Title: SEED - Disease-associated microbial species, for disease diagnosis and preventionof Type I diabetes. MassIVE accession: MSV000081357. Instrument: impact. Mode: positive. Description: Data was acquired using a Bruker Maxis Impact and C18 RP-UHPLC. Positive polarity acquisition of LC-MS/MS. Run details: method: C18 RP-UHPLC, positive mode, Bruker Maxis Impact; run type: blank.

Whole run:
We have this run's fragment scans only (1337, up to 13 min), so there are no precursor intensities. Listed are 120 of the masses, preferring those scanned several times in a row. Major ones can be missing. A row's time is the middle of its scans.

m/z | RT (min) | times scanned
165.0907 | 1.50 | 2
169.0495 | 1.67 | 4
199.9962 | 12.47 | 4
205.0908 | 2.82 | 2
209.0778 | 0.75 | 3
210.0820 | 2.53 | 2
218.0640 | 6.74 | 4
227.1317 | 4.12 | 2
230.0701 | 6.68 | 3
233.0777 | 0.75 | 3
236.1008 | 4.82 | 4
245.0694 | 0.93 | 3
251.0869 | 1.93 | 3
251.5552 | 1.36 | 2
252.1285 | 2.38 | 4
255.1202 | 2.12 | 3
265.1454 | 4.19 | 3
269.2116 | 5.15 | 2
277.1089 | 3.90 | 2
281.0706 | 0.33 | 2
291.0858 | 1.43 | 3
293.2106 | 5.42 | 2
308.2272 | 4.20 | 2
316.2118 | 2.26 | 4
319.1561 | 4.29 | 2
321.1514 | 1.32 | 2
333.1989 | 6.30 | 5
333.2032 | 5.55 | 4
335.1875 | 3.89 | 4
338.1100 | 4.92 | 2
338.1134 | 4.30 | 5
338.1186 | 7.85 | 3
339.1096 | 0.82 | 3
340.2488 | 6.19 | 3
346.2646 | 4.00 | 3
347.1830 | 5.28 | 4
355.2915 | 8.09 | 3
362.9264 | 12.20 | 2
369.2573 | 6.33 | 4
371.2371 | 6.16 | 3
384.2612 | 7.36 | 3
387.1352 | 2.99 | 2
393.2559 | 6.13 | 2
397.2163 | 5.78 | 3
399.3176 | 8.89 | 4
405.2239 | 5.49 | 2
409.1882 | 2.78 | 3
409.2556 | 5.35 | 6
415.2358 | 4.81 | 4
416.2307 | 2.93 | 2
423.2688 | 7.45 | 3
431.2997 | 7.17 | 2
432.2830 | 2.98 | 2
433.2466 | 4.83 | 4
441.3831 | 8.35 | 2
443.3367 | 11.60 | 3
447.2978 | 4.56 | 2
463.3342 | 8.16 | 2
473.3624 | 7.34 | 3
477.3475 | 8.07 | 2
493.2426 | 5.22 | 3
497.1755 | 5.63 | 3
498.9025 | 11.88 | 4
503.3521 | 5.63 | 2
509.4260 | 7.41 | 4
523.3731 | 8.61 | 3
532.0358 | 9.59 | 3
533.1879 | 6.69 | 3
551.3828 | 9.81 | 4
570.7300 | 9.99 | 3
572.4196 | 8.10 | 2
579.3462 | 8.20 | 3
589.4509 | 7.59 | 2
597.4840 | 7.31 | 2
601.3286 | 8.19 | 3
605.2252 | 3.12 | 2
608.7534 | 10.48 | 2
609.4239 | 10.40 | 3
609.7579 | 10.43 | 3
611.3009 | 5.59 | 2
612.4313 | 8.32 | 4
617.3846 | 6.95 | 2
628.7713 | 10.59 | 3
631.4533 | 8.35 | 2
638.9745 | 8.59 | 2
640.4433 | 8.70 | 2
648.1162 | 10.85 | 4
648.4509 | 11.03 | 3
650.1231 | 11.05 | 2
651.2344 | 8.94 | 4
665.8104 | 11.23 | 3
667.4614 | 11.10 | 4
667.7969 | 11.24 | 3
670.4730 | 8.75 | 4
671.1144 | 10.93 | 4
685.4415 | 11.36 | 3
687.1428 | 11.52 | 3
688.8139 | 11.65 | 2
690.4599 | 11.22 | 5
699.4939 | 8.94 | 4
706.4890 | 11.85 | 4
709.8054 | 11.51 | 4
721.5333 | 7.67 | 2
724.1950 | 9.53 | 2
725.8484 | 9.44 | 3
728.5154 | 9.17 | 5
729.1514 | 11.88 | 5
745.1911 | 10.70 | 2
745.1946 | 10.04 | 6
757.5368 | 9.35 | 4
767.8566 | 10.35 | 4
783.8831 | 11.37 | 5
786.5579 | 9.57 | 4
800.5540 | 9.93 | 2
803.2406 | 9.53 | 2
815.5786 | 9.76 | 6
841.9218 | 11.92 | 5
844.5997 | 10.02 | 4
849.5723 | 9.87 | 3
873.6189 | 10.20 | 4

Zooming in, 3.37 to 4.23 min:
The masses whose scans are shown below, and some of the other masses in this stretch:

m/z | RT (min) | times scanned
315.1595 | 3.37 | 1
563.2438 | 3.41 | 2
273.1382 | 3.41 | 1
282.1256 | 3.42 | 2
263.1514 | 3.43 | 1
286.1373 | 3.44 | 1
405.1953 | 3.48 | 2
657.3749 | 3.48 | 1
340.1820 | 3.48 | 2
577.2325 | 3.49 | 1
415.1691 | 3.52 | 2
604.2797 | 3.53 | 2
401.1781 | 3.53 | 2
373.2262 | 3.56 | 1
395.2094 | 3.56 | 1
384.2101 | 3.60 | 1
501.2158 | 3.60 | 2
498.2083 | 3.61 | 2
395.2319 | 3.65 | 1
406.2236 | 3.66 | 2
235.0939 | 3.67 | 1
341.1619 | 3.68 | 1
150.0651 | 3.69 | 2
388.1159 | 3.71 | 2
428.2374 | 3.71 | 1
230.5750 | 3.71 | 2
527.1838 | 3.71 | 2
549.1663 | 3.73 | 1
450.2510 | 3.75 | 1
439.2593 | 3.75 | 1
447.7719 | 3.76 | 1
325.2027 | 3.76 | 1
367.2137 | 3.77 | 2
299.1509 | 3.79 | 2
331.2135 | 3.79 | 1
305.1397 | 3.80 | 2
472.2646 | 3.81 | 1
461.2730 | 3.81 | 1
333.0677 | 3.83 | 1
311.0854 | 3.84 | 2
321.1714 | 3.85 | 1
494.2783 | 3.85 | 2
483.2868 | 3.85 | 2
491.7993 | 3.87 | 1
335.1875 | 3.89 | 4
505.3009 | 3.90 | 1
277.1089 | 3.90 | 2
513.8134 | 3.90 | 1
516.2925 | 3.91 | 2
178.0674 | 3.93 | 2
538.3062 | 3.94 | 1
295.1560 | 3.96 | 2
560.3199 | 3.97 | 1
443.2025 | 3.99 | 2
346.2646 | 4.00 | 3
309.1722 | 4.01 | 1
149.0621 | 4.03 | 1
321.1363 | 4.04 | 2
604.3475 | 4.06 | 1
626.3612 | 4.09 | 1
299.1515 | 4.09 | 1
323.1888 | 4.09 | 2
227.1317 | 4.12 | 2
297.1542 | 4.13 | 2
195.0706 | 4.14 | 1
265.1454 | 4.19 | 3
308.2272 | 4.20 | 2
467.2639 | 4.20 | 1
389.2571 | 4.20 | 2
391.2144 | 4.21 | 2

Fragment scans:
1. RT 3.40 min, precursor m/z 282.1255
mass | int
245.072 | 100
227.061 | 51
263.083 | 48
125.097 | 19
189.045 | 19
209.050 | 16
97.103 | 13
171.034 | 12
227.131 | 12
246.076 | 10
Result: Low-mass fragments fit 97.103 C7H13+.

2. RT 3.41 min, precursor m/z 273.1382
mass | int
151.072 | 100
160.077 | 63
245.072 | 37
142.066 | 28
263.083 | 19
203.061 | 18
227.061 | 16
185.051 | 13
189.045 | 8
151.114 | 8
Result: Likely calcium adduct ion: CaC12H25O4+. Estimated probability 0.55.

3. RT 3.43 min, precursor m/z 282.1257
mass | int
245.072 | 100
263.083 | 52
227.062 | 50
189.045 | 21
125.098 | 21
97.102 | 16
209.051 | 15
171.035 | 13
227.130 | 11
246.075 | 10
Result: Low-mass fragments fit 97.102 C7H13+.

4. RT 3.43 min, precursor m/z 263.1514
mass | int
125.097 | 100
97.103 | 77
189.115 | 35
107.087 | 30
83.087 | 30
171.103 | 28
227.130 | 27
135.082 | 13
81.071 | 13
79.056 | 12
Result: Probably MG 9:1;O2, C12H22O6, as [M+H]+. Estimated probability 0.76.
Annotated peaks:
  m/z 79.056 C6H7+
  m/z 81.071 C6H9+
  m/z 83.087 C6H11+
  m/z 97.103 C7H13+
  m/z 107.087 C8H11+
  m/z 125.097 C8H13O+
  m/z 135.082 C9H11O+
  m/z 171.103 C9H15O3+ (C3H8O3 lost)
  m/z 227.130 C12H19O4+ (2 H2O lost)

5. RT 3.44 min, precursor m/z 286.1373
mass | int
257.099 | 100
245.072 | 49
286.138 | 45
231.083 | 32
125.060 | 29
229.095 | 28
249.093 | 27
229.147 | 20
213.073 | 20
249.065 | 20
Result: No confident match or formula.

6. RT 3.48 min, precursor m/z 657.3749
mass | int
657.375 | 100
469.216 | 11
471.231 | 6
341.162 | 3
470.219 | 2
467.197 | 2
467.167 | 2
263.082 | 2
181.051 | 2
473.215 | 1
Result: Best ion formula, uncertain: C28H58NaO15+. This ion alone may not settle the call.

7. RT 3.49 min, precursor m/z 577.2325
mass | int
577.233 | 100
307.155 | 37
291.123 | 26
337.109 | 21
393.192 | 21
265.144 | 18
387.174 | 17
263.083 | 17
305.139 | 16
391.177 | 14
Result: Formula candidates: C27H37N4O8S+ 0.43.

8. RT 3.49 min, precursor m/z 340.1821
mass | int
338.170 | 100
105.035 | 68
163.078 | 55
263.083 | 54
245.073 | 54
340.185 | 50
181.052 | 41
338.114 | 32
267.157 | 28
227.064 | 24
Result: No confident match or formula.

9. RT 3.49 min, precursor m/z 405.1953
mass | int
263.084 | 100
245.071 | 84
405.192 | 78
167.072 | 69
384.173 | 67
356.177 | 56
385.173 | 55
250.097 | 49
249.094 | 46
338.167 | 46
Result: Best ion formula, uncertain: C22H29O7+. A better scan would help confirm this. Some main peaks are unassigned, so the spectrum may be mixed.

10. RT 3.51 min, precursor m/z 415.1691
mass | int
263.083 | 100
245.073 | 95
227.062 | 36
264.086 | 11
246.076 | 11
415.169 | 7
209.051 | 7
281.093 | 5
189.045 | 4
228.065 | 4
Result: Formula candidates: C22H27N2O4S+ 0.46.

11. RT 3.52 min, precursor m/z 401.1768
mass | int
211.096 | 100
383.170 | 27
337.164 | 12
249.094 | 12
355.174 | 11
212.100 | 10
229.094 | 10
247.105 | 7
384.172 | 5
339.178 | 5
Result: Formula candidates: C14H29N2O11+ 0.52. If right, neutral C14H28N2O11, [M+H]+. Assuming C14H29N2O11+: assigned ions: 383.170 C14H27N2O10+, 355.174 C13H27N2O9+, 339.178 C13H27N2O8+, 337.164 C13H25N2O8+, 249.094 C10H17O7+, 229.094 C7H17O8+, 211.096 C11H15O4+. Precursor loses CH2O2 to 355.174, CH2O2 + H2O to 337.164.

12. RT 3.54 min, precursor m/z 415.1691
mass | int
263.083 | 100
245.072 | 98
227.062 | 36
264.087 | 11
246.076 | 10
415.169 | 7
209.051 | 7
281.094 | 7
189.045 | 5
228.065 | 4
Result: Formula candidates: C22H27N2O4S+ 0.50.

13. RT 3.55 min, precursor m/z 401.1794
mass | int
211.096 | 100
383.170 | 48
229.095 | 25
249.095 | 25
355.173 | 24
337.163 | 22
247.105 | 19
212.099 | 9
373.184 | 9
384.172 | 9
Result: Best ion formula, uncertain: C17H30NaO9+. A better scan would help confirm this. Estimated probability 0.65.
Annotated peaks:
  m/z 337.163 C16H26NaO6+ (CH2O2 + H2O lost)
  m/z 355.173 C16H28NaO7+ (CH2O2 lost)
  m/z 373.184 C16H30NaO8+ (CO lost)
  m/z 383.170 C17H28NaO8+ (H2O lost)

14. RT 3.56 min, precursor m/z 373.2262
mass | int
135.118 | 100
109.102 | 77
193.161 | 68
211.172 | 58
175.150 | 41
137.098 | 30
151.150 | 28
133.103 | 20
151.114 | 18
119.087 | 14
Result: C19H33O7+; most likely C19H32O7 as [M+H]+. No structure assigned. Estimated probability 0.87. Class: Fatty Acyls. A better scan would help confirm this.
Annotated peaks:
  m/z 109.102 C8H13+
  m/z 119.087 C9H11+
  m/z 133.103 C10H13+
  m/z 135.118 C10H15+
  m/z 137.098 C9H13O+
  m/z 151.150 C11H19+
  m/z 175.150 C13H19+
  m/z 193.161 C13H21O+
  m/z 211.172 C13H23O2+
Possible structures for C19H32O7 [M+H]+ (probability):
  CC1=CC(=O)CC(C)(C)C1CCC(C)OC1OC(CO)C(O)C(O)C1O (10%)
  other (90%)

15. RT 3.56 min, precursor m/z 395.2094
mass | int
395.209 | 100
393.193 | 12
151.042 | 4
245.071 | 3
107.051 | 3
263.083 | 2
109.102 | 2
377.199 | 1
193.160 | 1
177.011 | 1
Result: Elutes with scan 14, and together they fit one molecule, C19H32O7, as [M+H]+ there and [M+Na]+ here. So this ion is probably C19H32NaO7+.

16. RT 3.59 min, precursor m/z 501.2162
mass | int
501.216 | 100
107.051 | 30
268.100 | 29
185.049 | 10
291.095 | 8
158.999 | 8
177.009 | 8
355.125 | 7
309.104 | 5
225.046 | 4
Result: Likely calcium adduct ion: CaC18H39NO12+. Estimated probability 0.57.

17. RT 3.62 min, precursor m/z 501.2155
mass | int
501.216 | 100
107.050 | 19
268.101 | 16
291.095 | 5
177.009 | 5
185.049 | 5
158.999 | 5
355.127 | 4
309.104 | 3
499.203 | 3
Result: C25H34NaO9+; most likely C25H34O9 as [M+Na]+. No structure assigned.

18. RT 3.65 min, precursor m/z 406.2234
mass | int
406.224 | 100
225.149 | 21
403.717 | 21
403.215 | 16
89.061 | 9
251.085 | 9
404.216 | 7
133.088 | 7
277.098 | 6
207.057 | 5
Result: Best ion formula, uncertain: C22H32NO6+. This ion alone may not settle the call.

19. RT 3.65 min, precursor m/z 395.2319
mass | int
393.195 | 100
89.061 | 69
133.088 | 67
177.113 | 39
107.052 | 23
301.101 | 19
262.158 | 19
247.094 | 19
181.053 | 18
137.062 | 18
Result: Low-mass fragments fit 89.061 C4H9O2+. Possible markers: 89.061 (polyethylene glycol unit).

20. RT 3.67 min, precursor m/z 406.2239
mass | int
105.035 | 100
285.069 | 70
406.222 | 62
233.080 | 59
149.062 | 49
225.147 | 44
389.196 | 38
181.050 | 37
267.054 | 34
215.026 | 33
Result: Best ion formula, uncertain: C22H32NO6+. This ion alone may not settle the call. Estimated probability 0.68.
Annotated peaks:
  m/z 105.035 C7H5O+
  m/z 181.050 C9H9O4+
  m/z 225.147 C13H21O3+
  m/z 233.080 C13H13O4+
  m/z 389.196 C22H29O6+ (NH3 lost)
  m/z 406.222 C22H32NO6+ precursor

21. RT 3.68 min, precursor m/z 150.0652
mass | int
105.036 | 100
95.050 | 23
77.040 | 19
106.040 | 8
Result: Best ion formula, uncertain: C7H8N3O+. A better scan would help confirm this. Some main peaks are unassigned, so the spectrum may be mixed.

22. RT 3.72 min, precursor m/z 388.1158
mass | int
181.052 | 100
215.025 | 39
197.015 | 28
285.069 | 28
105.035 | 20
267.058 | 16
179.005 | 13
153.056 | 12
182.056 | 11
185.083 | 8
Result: Formula candidates: C19H22N3O2S2+ 0.21.

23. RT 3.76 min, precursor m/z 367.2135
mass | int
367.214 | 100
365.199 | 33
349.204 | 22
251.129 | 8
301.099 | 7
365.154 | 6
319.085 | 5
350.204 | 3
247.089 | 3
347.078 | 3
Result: Formula candidates: C20H31O6+ 0.77; C21H27N4O2+ 0.19. If right, neutral C20H30O6, [M+H]+. Assuming C20H31O6+: fragment formulas: 349.204 C20H29O5+, 251.129 C14H19O4+. Precursor loses H2O to 349.204.

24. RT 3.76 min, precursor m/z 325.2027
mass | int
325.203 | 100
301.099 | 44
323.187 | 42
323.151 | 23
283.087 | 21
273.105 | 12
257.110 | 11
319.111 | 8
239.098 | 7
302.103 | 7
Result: Reads as metal adduct ion. Estimated probability 0.58.

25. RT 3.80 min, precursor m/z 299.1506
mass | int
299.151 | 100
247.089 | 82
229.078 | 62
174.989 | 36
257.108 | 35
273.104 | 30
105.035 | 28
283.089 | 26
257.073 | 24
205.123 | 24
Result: No confident match or formula.

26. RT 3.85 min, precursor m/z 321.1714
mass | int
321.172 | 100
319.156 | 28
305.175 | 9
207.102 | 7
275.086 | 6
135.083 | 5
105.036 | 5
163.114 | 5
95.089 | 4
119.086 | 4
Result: Formula candidates: C15H29O5S+ 0.20.

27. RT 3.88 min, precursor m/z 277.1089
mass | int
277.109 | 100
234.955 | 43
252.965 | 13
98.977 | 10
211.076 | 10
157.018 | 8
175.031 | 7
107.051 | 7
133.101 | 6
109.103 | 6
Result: Low-mass fragments fit 109.103 C8H13+.

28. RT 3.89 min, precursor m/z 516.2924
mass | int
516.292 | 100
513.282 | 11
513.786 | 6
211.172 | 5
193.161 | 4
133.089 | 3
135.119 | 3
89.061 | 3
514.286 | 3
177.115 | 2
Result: Low-mass fragments fit 135.119 C10H15+, 89.061 C4H9O2+. Possible markers: 89.061 (polyethylene glycol unit).

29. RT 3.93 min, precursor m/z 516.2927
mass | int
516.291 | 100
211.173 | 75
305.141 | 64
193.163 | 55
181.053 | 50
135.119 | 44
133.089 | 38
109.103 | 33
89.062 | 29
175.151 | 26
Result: Low-mass fragments fit 109.103 C8H13+.

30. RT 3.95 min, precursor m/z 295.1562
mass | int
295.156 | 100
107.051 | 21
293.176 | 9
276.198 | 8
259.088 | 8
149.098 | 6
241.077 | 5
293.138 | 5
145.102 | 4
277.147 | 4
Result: Precursor loses H2O to 277.147, C6H10O4 to 149.098.

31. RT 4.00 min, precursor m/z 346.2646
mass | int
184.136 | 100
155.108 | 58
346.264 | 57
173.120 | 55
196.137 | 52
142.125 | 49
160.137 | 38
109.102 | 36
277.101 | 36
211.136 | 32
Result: Low-mass fragments fit 155.108 C9H15O2+, 109.102 C8H13+.

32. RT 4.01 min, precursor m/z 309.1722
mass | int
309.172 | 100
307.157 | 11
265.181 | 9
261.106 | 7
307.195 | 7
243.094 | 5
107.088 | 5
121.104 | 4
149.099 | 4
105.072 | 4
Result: Precursor loses CO2 to 265.181. Low-mass fragments fit 107.088 C8H11+.

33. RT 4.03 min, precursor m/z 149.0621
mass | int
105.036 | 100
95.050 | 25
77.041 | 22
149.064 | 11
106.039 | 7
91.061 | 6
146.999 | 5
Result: Formula candidates: C6H13O2S+ 0.39.

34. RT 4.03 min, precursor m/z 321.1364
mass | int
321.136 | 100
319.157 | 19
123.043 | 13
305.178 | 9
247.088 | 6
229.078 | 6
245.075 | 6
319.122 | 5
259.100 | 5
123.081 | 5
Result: Unknown.

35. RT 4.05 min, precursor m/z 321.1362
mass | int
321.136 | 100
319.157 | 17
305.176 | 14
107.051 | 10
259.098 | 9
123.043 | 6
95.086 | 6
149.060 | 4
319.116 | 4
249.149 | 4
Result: Low-mass fragments fit 95.086 C7H11+.

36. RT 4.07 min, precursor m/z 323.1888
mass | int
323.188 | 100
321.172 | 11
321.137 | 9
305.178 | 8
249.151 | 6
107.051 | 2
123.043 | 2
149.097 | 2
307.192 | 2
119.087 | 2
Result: Best ion formula, uncertain: C18H27O5+. The call may need more than this one scan. Estimated probability 0.63.
Annotated peaks:
  m/z 107.051 C7H7O+
  m/z 119.087 C9H11+
  m/z 123.043 C7H7O2+
  m/z 149.097 C10H13O+
  m/z 249.151 C15H21O3+ (C3H6O2 lost)
  m/z 305.178 C18H25O4+ (H2O lost)
  m/z 323.188 C18H27O5+ precursor

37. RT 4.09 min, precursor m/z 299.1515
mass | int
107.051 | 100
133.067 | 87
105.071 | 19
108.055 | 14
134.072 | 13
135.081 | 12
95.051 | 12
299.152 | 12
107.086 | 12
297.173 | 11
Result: No confident match or formula.

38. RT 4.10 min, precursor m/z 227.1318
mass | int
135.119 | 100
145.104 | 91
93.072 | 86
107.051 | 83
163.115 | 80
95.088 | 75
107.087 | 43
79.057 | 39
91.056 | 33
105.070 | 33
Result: Precursor loses CH2O2 + H2O to 163.115, C5H8O4 to 95.088. Low-mass fragments fit 107.087 C8H11+, 105.070 C8H9+, 95.088 C7H11+.

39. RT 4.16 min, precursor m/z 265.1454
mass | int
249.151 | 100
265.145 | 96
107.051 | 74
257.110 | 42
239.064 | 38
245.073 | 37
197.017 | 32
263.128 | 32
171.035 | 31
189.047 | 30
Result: Best ion formula, uncertain: C15H21O4+. Some main peaks are unassigned, so the spectrum may be mixed.

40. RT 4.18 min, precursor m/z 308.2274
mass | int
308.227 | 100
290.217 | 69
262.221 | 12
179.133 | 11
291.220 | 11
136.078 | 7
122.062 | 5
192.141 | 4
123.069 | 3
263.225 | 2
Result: Precursor loses H2O to 290.217, CH2O2 to 262.221.

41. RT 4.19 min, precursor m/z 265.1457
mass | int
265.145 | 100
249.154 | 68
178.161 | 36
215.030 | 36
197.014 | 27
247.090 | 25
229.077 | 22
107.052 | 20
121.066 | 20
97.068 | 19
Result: Best ion formula, uncertain: C15H21O4+. A better scan would help confirm this. Some main peaks are unassigned, so the spectrum may be mixed.

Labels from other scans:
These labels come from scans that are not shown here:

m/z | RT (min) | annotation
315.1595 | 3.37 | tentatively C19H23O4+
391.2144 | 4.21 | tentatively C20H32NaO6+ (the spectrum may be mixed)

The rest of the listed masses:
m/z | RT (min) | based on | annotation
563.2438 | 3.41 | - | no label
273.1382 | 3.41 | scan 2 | probably a calcium adduct ion
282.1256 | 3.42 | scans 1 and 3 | no label
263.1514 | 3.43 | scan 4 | likely MG 9:1;O2, C12H22O6 [M+H]+
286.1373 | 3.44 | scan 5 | no label
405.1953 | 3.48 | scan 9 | tentatively C22H29O7+ (the spectrum may be mixed)
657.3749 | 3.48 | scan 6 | tentatively C28H58NaO15+
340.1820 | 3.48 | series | probably an ethoxylated polymer, one of a series with steps of C2H4O
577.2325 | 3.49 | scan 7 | no label
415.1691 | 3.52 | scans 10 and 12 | no label
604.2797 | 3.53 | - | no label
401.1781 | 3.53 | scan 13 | tentatively C17H30NaO9+
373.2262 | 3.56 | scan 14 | probably C19H32O7 [M+H]+
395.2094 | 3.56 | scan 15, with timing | probably [M+Na]+ of the molecule that gives 373.2262 (C19H32O7)
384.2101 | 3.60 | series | probably an ethoxylated polymer, one of a series with steps of C2H4O
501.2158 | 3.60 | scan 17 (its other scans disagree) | probably C25H34O9 [M+Na]+
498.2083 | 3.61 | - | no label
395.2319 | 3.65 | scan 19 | no label
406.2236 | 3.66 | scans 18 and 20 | tentatively C22H32NO6+, in a PEG-type series, so probably a contaminant
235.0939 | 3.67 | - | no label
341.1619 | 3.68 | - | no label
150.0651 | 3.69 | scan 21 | tentatively C7H8N3O+ (the spectrum may be mixed)
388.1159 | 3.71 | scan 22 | no label
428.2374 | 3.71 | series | probably an ethoxylated polymer, one of a series with steps of C2H4O
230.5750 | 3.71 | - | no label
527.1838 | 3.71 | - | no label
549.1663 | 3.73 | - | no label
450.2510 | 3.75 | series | probably an ethoxylated polymer, one of a series with steps of C2H4O
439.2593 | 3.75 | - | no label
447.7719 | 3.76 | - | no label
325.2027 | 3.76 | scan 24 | probably a metal adduct ion
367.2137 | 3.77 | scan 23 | no label
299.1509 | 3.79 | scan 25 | no label
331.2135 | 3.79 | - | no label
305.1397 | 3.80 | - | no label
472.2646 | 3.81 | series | probably an ethoxylated polymer, one of a series with steps of C2H4O
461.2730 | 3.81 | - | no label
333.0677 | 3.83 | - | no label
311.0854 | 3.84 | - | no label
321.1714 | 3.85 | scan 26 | no label
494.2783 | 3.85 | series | probably an ethoxylated polymer, one of a series with steps of C2H4O
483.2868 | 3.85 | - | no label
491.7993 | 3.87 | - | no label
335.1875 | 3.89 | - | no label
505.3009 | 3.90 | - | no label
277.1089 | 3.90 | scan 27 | no label
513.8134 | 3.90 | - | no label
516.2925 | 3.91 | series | probably an ethoxylated polymer, one of a series with steps of C2H4O
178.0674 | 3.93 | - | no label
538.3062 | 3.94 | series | probably an ethoxylated polymer, one of a series with steps of C2H4O
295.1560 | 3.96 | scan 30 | no label
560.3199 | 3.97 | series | probably an ethoxylated polymer, one of a series with steps of C2H4O
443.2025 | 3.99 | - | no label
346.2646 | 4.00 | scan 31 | no label
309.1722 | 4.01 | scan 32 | no label
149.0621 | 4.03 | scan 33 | no label
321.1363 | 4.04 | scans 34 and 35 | no label
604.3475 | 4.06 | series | probably an ethoxylated polymer, one of a series with steps of C2H4O
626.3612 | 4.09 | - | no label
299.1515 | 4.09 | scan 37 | no label
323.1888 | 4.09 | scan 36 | tentatively C18H27O5+
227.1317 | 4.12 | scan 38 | no label
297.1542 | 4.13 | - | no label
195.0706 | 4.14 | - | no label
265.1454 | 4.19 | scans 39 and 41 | tentatively C15H21O4+ (the spectrum may be mixed)
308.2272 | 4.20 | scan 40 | no label
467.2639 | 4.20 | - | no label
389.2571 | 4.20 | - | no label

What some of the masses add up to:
- At 3.56 min, 2 masses probably come from one molecule, C19H32O7: 373.2262 [M+H]+ and 395.2094 [M+Na]+.